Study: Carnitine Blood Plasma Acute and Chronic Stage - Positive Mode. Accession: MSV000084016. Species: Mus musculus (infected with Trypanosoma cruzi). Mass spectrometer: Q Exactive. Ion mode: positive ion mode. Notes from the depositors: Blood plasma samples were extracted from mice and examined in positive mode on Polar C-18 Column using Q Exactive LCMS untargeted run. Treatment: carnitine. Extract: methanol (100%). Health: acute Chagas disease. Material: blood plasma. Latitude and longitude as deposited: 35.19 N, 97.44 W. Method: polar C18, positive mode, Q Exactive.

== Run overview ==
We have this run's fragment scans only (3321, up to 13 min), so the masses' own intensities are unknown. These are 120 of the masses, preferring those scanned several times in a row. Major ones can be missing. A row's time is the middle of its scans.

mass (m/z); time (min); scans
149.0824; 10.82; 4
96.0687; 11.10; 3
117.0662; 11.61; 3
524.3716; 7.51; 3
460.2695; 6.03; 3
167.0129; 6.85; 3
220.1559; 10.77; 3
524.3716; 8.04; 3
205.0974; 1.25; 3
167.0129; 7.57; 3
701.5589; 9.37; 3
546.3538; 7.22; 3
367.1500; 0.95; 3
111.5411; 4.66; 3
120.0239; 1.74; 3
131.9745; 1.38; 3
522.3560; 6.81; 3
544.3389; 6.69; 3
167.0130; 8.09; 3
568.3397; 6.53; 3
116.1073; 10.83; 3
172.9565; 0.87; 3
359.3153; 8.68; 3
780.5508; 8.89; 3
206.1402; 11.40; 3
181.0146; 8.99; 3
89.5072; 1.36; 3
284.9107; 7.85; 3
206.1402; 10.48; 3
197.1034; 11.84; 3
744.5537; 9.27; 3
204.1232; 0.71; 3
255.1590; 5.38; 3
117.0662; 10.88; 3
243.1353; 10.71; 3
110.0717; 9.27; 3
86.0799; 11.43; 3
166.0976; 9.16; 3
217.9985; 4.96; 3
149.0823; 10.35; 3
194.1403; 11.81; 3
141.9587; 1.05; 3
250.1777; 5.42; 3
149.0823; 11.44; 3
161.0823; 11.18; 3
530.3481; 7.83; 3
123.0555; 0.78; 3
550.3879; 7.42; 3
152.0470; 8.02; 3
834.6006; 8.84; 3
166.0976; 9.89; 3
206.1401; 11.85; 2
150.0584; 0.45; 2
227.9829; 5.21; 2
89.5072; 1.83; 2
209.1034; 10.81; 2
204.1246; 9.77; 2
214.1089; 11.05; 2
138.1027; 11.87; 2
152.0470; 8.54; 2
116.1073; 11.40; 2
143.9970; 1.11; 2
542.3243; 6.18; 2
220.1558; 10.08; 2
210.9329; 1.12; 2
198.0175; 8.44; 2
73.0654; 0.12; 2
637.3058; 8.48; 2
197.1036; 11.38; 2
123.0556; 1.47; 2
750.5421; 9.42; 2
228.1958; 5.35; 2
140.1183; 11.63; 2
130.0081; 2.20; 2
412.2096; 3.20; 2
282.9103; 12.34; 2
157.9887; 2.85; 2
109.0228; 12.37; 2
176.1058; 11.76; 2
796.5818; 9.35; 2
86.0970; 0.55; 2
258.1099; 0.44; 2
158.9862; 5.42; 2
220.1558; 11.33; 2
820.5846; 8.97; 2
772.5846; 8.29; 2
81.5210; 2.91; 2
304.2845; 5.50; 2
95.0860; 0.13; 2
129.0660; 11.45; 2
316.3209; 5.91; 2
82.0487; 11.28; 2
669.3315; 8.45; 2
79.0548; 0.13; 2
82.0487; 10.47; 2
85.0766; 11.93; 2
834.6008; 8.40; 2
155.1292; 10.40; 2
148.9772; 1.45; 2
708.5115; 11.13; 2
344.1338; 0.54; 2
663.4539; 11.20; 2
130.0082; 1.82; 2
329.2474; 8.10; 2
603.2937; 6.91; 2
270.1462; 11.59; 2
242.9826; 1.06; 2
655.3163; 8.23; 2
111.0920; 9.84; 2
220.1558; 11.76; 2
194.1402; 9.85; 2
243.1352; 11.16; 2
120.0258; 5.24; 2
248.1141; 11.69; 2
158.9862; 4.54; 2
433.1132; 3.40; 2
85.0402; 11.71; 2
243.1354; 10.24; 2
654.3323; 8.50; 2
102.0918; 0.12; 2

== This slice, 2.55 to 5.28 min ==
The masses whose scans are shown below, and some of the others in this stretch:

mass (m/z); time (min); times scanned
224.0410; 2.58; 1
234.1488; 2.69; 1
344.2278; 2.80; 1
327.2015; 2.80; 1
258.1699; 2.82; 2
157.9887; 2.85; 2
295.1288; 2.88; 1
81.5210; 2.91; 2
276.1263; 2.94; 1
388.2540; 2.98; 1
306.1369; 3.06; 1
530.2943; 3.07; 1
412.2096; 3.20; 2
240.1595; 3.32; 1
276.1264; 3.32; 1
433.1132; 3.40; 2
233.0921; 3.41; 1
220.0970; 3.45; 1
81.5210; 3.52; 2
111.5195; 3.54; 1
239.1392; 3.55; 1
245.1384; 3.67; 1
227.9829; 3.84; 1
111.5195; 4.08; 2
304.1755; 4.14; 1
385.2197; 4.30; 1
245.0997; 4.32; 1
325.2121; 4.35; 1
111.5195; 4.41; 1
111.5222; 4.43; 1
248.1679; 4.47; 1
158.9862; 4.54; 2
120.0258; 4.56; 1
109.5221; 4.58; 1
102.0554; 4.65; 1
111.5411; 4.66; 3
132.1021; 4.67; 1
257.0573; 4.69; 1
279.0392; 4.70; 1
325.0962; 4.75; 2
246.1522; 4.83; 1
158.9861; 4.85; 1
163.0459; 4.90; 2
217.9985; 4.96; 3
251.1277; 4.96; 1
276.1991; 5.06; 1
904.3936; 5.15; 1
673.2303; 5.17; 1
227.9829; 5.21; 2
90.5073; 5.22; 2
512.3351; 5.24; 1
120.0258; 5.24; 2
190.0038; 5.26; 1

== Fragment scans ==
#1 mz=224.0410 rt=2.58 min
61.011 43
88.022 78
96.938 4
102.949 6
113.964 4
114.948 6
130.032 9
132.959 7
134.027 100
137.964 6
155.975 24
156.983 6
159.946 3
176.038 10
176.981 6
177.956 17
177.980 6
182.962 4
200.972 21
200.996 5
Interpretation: Fragments: 134.027 C4H8NO2S+, 88.022 C3H6NS+, 61.011 C2H5S+. Ion C7H14NO3S2+, likely [M+H]+ of C7H13NO3S2; structure open. (p = 0.88). Likely class: Carboxylic acids and derivatives.
Candidates for C7H13NO3S2 [M+H]+, with the chance of each: 2-acetamido-3-(methylsulfanylmethylsulfanyl)propanoic acid, CSCSCC(NC(C)=O)C(=O)O, p=45%; something else, p=55%

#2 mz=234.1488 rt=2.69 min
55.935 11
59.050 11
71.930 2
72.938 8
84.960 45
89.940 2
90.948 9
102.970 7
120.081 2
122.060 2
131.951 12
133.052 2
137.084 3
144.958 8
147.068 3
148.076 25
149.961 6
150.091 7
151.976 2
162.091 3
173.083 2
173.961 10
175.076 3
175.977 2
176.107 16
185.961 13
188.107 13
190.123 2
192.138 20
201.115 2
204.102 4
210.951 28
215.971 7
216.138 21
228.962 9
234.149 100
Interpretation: Assigned ions: 216.138 C14H18NO+, 192.138 C12H18NO+, 176.107 C11H14NO+, 148.076 C9H10NO+. Best ion formula, uncertain: C14H20NO2+.

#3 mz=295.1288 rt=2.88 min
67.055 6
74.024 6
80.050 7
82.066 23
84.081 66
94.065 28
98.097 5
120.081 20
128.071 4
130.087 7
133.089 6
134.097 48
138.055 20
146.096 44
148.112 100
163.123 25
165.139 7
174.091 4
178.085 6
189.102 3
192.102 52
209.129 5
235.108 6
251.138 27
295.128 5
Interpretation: Best ion formula, uncertain: C14H19N2O5+. (p = 0.69) Likely class: Carboxylic acids and derivatives.

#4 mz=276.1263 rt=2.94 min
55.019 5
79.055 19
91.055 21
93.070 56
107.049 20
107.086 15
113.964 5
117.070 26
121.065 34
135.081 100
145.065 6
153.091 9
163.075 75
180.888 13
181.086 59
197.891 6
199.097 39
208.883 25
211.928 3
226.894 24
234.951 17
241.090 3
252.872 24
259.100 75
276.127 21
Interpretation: Assigned product ions: 259.100 C12H19O4S+, 135.081 C9H11O+. Ion C12H22NO4S+, likely [M+NH4]+ of C12H18O4S; structure open. (p = 0.84)

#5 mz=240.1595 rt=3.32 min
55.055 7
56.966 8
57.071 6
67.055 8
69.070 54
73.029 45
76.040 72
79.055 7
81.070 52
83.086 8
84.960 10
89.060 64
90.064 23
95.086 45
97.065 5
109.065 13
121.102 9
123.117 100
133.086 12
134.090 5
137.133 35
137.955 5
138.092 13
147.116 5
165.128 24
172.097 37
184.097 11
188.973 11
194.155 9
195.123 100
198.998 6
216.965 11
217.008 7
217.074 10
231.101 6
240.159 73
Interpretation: Fragments: 123.117 C9H15+, 76.040 C2H6NO2+, 69.070 C5H9+. Ion C13H22NO3+, likely [M+H]+ of C13H21NO3; structure open. (p = 0.80). Likely class: Carboxylic acids and derivatives.
Candidates for C13H21NO3 [M+H]+, with the chance of each: CC(C)=CCCC(C)=CCC(=O)NCC(=O)O (in silico), p=18%; something else, p=82%

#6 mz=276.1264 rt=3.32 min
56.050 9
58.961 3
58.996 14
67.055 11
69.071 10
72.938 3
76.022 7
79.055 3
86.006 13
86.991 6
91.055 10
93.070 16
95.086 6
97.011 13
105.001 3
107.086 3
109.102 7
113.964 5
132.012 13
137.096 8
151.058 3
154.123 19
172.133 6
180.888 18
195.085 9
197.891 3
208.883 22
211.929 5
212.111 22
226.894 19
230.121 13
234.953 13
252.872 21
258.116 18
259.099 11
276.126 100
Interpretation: [M+H]+ of C12H21NO4S; best candidate, uncertain: 2-(7-carboxyheptyl)-1,3-thiazolidine-4-carboxylic acid, O=C(O)CCCCCCCC1NC(C(=O)O)CS1. (p = 0.56).
Candidates for C12H21NO4S [M+H]+, with the chance of each: 2-(7-carboxyheptyl)-1,3-thiazolidine-4-carboxylic acid, O=C(O)CCCCCCCC1NC(C(=O)O)CS1, p=56%; something else, p=44%

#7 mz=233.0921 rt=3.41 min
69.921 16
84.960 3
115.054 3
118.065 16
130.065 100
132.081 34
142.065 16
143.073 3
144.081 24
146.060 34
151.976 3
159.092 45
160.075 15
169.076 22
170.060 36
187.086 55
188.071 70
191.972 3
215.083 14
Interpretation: [M+H]+ of C12H12N2O3; best candidate, uncertain: O=CNC(Cc1c[nH]c2ccccc12)C(=O)O. (p = 0.54). Likely class: Carboxylic acids and derivatives.
Candidates for C12H12N2O3 [M+H]+, with the chance of each: O=CNC(Cc1c[nH]c2ccccc12)C(=O)O, p=54%; something else, p=46%

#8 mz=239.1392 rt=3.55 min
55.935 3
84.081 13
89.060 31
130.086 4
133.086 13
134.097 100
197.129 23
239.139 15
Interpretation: Assigned ions: 197.129 C10H17N2O2+, 134.097 C9H12N+, 130.086 C6H12NO2+, 84.081 C5H10N+. Best ion formula, uncertain: C12H19N2O3+. (p = 0.72). Likely class: Carboxylic acids and derivatives.
Candidates for C12H18N2O3 [M+H]+, with the chance of each: CC(=O)NC(CCCCn1cccc1)C(=O)O (in silico), p=17%; something else, p=83%

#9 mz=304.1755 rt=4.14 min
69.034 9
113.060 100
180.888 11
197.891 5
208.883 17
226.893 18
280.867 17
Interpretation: [M+NH4]+ of C14H22O6, probably C=C(C)C(=O)OCCOCCOCCOC(=O)C(=C)C. (p = 0.74).
Candidates for C14H22O6 [M+NH4]+, with the chance of each: C=C(C)C(=O)OCCOCCOCCOC(=O)C(=C)C, p=74%; something else, p=26%

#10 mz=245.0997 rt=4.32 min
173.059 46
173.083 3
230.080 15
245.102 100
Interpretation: [M+Na]+ of C9H18O6; best candidate, uncertain: 2-[2-[2-(2-hydroxyethoxy)ethoxy]ethoxy]ethyl formate, O=COCCOCCOCCOCCO. Another ion of the same compound would help confirm this. (p = 0.67)

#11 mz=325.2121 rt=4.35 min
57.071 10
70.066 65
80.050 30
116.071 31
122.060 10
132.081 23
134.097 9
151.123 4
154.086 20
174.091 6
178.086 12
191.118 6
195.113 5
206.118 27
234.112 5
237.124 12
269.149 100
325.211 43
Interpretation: Assigned product ions: 269.149 C13H21N2O4+, 206.118 C12H16NO2+, 132.081 C9H10N+, 116.071 C5H10NO2+, 80.050 C5H6N+, 70.066 C4H8N+. Best ion formula, uncertain: C17H29N2O4+. (p = 0.66)

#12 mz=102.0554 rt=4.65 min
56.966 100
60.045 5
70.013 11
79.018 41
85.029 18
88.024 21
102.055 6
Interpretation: Best ion formula, uncertain: C4H8NO2+. Much of the strong signal is not assigned to this ion.

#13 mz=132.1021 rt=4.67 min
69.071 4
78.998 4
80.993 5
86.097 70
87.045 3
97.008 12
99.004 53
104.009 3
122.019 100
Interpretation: Ion formula C6H14NO2+; adduct and structure open. Much of the strong signal is not assigned to this ion.

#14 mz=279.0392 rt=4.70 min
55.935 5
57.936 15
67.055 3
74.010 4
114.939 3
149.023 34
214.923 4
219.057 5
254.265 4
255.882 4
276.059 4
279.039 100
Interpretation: Reads as inorganic or metal-containing ion. (p = 0.80)

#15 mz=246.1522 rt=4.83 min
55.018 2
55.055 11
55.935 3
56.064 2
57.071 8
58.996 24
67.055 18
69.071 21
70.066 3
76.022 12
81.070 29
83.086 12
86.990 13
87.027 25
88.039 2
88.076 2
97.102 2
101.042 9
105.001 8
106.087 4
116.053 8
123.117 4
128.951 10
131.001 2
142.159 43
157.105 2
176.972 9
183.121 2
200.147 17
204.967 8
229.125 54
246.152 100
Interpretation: Ion formula C12H24NO2S+; adduct and structure open. (p = 1.00) Likely class: Carboxylic acids and derivatives.

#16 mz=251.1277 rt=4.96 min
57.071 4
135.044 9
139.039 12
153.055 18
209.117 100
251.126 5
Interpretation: Ion C14H19O4+, likely [M+H]+ of C14H18O4; structure open. (p = 0.78)

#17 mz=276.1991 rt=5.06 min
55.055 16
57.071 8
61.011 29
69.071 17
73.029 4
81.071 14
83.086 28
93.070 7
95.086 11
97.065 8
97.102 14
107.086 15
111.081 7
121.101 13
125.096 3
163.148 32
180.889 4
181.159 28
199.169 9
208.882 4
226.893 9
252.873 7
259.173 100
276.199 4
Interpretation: Formula candidates: C14H30NO2S+, score 0.89. If right, neutral C14H29NO2S, [M+H]+. Assuming C14H30NO2S+: fragment formulas: 259.173 C14H27O2S+, 163.148 C12H19+. Mass differences fit NH3 to 259.173.

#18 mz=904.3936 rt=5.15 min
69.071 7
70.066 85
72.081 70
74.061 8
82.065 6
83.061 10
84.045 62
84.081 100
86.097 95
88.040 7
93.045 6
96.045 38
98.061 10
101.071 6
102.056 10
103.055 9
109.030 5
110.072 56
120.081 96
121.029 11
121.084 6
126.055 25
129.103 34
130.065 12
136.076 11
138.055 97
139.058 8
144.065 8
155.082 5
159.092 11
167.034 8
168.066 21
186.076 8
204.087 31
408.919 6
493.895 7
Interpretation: Fragments with one fitting formula: 120.081 C8H10N+, 86.097 C5H12N+, 84.081 C5H10N+, 72.081 C4H10N+, 70.066 C4H8N+.

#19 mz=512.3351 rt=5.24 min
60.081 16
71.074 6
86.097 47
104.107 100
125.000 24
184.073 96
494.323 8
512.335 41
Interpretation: Assigned product ions: 184.073 C5H15NO4P+, 104.107 C5H14NO+. A weak lead: LPC 16:0;O, C24H50NO8P, [M+H]+. (p = 0.99)

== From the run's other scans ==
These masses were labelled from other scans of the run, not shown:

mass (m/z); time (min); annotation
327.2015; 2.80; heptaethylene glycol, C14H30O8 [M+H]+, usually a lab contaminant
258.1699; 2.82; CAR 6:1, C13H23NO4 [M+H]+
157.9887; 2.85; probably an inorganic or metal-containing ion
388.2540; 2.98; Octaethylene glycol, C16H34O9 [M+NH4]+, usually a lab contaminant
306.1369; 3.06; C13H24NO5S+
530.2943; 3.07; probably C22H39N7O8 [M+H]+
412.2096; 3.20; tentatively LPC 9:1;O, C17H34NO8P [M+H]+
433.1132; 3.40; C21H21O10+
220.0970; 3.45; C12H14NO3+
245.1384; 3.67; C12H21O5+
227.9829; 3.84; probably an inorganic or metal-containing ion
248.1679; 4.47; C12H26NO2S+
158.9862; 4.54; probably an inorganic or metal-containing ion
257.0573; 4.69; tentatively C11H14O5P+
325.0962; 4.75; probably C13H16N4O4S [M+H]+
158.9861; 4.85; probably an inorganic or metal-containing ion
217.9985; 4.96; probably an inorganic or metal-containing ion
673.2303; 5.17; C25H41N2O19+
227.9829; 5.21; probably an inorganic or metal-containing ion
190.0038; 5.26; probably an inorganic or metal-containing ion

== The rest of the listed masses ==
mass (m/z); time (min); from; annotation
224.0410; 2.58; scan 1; probably C7H13NO3S2 [M+H]+
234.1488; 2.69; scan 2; tentatively C14H20NO2+
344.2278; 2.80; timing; probably [M+NH4]+ of the molecule that gives 327.2015 (heptaethylene glycol), usually a lab contaminant
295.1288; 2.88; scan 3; tentatively C14H19N2O5+
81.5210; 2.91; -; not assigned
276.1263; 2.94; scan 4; probably C12H18O4S [M+NH4]+
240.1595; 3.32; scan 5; probably C13H21NO3 [M+H]+
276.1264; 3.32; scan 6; tentatively 2-(7-carboxyheptyl)-1,3-thiazolidine-4-carboxylic acid, C12H21NO4S [M+H]+
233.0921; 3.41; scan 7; tentatively O=CNC(Cc1c[nH]c2ccccc12)C(=O)O, C12H12N2O3 [M+H]+
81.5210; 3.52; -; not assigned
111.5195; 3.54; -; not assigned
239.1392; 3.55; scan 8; tentatively C12H19N2O3+
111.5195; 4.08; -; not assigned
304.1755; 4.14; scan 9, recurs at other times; likely C=C(C)C(=O)OCCOCCOCCOC(=O)C(=C)C, C14H22O6 [M+NH4]+, usually a lab contaminant (perhaps background, or a peak's tail)
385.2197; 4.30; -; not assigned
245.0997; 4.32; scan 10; tentatively 2-[2-[2-(2-hydroxyethoxy)ethoxy]ethoxy]ethyl formate, C9H18O6 [M+Na]+, usually a lab contaminant
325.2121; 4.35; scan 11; tentatively C17H29N2O4+
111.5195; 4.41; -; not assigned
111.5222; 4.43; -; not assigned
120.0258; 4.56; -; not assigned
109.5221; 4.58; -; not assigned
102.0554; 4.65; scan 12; tentatively C4H8NO2+ (the spectrum may be mixed)
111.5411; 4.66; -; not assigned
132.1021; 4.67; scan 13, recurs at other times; probably C6H14NO2+ (the spectrum may be mixed) (perhaps background, or a peak's tail)
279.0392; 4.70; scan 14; probably an inorganic or metal-containing ion
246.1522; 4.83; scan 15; C12H24NO2S+
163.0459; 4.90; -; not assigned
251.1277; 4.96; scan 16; probably C14H18O4 [M+H]+
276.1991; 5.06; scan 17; not assigned
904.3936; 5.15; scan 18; not assigned
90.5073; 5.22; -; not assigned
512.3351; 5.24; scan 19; tentatively LPC 16:0;O, C24H50NO8P [M+H]+
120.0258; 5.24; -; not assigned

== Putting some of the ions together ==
- At 2.80 min, 2 masses probably come from one molecule, heptaethylene glycol (C14H30O8), usually a lab contaminant: 327.2015 [M+H]+ and 344.2278 [M+NH4]+.